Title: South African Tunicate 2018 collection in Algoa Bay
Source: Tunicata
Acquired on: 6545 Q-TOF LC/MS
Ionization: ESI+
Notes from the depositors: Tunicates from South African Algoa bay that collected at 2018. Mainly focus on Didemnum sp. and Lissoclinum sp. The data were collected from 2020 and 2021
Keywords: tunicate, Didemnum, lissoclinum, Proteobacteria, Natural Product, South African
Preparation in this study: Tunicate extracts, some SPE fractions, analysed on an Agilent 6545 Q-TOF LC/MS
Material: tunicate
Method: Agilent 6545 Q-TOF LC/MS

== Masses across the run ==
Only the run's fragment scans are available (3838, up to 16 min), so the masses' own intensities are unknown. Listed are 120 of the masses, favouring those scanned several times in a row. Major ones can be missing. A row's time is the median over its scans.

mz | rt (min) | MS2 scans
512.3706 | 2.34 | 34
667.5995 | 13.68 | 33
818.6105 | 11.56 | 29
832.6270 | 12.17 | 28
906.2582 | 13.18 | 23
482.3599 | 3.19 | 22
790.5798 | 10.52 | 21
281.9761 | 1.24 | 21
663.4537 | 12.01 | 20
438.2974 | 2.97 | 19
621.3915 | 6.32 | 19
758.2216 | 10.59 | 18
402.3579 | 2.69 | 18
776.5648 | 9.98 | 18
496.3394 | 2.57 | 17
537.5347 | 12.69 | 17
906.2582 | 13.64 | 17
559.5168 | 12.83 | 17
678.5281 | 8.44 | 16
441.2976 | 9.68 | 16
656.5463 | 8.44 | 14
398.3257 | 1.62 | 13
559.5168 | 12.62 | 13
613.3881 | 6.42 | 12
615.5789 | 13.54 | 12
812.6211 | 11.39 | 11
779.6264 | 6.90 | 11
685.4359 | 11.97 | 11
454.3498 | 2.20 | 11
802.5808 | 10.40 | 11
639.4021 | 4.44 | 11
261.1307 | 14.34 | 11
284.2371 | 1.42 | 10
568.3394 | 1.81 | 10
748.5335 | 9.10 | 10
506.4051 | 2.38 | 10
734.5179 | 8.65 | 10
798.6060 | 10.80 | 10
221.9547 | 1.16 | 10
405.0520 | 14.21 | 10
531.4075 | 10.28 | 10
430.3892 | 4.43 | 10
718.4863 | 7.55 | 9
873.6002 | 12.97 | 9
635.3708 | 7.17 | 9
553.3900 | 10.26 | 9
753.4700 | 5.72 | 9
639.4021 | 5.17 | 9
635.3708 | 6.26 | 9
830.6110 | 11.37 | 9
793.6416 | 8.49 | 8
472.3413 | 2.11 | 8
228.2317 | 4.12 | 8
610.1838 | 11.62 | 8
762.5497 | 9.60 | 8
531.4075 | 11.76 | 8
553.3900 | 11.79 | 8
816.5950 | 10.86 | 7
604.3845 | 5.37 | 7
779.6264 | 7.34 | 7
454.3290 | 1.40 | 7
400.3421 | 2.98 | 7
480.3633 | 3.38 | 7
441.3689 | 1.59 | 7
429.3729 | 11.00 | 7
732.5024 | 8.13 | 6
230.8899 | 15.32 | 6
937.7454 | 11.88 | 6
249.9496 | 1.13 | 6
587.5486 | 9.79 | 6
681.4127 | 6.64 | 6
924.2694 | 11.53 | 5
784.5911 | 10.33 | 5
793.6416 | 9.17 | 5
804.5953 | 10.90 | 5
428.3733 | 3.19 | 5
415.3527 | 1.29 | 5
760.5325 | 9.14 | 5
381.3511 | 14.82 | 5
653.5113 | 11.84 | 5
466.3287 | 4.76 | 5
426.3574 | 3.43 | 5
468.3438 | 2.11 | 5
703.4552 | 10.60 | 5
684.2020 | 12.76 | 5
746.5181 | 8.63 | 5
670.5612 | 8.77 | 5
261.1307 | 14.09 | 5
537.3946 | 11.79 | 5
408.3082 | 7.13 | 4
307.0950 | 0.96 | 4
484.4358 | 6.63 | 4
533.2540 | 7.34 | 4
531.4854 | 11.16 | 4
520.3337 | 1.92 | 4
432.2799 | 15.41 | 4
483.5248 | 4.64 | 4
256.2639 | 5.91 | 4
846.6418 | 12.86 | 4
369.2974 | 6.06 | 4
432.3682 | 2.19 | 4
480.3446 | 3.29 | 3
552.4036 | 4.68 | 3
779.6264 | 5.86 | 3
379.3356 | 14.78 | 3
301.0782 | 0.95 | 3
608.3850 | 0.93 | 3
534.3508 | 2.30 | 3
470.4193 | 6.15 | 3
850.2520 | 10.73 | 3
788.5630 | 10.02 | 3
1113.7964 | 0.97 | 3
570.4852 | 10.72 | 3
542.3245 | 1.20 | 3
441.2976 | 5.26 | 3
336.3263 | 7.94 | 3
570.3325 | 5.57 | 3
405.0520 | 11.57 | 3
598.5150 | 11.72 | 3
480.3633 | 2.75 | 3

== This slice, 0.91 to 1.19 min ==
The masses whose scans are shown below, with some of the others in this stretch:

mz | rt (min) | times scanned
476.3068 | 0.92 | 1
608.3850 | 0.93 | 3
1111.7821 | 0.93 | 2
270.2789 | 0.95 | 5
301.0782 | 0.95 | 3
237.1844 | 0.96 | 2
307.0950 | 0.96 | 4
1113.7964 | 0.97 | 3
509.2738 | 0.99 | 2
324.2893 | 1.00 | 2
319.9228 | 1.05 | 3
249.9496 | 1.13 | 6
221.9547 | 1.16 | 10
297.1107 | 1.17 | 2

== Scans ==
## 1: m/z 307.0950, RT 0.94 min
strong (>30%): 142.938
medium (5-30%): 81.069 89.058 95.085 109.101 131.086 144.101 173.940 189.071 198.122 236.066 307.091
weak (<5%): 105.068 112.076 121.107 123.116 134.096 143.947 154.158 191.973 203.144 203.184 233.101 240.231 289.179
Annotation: Small ions: 131.086 C10H11+, 109.101 C8H13+, 95.085 C7H11+. No confident formula. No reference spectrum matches.

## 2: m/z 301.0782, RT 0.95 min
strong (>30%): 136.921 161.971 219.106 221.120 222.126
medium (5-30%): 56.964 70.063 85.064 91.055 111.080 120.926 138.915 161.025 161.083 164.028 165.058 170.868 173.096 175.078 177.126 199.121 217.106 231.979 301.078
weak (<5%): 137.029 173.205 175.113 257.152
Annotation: Losses from the precursor: SO3 to 221.120. Small ions: 91.055 C7H7+. No confident formula. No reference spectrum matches.

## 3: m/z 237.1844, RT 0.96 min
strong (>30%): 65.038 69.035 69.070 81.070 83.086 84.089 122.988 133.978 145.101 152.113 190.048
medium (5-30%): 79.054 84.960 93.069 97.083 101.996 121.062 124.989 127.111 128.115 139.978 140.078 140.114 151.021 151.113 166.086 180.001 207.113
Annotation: Composition C15H25O2+; not identified further. Some main peaks are unassigned, so the spectrum may be mixed.

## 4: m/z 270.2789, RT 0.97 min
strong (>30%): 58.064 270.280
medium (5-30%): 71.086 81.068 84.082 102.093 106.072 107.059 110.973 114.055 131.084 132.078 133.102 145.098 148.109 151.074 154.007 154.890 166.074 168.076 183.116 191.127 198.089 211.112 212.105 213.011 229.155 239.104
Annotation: Ion formula probably C17H36NO+. Some main peaks are unassigned, so the spectrum may be mixed.

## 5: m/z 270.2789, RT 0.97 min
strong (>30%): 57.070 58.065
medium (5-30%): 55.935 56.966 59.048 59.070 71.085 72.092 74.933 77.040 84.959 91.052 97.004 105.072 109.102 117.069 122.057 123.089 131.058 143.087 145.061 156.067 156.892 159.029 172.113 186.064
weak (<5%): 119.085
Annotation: Composition C17H36NO+; not identified further.

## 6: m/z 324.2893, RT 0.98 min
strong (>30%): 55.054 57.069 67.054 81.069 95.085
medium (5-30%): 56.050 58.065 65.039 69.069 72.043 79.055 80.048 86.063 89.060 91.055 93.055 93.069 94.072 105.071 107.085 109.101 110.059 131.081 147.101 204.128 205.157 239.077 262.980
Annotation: Composition C20H38NO2+; not identified further. (p = 0.99).
Peaks:
55.054 C4H7+
56.050 C3H6N+
57.069 C4H9+
58.065 C3H8N+
65.039 C5H5+
67.054 C5H7+
69.069 C5H9+
79.055 C6H7+
81.069 C6H9+
91.055 C7H7+
95.085 C7H11+
107.085 C8H11+
109.101 C8H13+
110.059 C6H8NO+

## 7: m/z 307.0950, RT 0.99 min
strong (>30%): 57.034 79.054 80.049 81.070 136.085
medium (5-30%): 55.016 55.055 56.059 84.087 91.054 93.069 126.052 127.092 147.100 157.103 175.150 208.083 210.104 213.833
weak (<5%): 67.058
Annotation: Small ions: 93.069 C7H9+, 91.054 C7H7+, 81.070 C6H9+, 80.049 C5H6N+, 79.054 C6H7+, 57.034 C3H5O+, 55.055 C4H7+. No confident formula. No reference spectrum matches.

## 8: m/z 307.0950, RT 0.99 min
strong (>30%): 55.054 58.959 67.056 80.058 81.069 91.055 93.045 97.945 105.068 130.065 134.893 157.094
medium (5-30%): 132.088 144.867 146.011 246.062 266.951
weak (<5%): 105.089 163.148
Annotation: Small ions: 130.065 C9H8N+, 93.045 C5H5N2+, 91.055 C7H7+, 55.054 C4H7+. No confident formula. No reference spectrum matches.

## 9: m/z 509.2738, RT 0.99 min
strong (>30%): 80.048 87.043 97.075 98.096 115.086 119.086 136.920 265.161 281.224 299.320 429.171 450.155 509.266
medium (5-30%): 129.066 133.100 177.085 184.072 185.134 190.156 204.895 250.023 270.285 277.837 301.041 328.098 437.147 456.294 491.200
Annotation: Small ions: 129.066 C5H9N2O2+, 119.086 C9H11+, 115.086 C5H11N2O+, 98.096 C6H12N+, 97.075 C5H9N2+, 87.043 C4H7O2+. No confident formula. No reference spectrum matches.

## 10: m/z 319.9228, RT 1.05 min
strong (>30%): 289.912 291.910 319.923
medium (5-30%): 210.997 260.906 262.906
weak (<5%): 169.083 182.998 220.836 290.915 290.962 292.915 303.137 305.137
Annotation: Likely inorganic or metal-containing ion. (p = 0.65)

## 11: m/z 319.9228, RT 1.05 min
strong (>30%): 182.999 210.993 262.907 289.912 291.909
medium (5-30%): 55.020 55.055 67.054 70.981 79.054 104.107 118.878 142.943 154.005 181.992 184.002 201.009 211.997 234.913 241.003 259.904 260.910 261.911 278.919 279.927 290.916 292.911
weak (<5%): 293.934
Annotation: Losses from the precursor: CH2O to 289.912. Small ions: 104.107 C5H14NO+, 79.054 C6H7+, 67.054 C5H7+. No confident formula. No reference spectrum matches.

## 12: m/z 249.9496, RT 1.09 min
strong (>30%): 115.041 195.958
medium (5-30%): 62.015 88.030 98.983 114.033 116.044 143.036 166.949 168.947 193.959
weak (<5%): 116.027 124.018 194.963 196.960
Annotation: Likely inorganic or metal-containing ion. This scan alone may not settle the call. (p = 0.78)

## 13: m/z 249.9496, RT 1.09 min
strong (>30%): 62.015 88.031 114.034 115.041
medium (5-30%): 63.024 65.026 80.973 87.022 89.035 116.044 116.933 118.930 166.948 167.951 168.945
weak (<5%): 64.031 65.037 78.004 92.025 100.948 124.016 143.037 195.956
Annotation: Likely inorganic or metal-containing ion. This scan alone may not settle the call. (p = 0.78)

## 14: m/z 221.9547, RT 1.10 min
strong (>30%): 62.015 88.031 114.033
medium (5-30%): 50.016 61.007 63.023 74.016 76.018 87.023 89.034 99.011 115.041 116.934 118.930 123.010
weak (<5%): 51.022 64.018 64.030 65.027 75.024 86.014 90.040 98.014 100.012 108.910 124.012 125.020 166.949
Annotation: Ion formula probably C9H5BrNO+. This scan alone may not settle the call. (p = 0.70).
Peaks:
63.023 C5H3+
88.031 C7H4+•
116.934 C3H2Br+

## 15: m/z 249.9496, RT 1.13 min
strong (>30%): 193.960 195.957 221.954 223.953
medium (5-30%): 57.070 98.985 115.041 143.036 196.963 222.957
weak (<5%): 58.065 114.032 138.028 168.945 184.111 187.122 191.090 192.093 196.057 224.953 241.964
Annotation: Likely inorganic or metal-containing ion. (p = 0.80)

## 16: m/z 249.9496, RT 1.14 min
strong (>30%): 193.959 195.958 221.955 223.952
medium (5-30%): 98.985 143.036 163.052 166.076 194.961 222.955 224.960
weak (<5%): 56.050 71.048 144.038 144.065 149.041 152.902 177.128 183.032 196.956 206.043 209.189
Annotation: Likely inorganic or metal-containing ion. (p = 0.80)

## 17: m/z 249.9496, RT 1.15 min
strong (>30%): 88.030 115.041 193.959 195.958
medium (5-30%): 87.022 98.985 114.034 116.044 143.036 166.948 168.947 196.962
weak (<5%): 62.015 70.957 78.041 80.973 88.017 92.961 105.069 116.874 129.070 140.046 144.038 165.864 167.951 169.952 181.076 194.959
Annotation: Likely inorganic or metal-containing ion. This scan alone may not settle the call. (p = 0.78)

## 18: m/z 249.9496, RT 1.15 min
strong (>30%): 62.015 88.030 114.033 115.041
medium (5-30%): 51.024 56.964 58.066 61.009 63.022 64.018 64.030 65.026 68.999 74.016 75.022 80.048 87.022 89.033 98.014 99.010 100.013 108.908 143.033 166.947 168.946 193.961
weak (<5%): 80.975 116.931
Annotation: Likely inorganic or metal-containing ion. This scan alone may not settle the call. (p = 0.78)

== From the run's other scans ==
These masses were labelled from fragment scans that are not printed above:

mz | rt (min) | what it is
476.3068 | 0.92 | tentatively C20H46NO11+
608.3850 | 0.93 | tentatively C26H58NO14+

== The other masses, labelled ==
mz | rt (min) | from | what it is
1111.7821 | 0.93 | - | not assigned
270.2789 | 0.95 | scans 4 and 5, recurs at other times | tentatively C17H36NO+ (the spectrum may be mixed) (perhaps background, or a peak's tail)
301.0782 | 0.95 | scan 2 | not assigned
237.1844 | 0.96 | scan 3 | probably C15H25O2+ (the spectrum may be mixed)
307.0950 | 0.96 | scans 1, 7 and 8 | not assigned
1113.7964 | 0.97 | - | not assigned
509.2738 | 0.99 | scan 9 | not assigned
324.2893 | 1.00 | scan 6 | C20H38NO2+
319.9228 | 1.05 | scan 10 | probably an inorganic or metal-containing ion
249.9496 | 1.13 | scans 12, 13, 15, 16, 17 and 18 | probably an inorganic or metal-containing ion
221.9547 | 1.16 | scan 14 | tentatively C9H5BrNO+
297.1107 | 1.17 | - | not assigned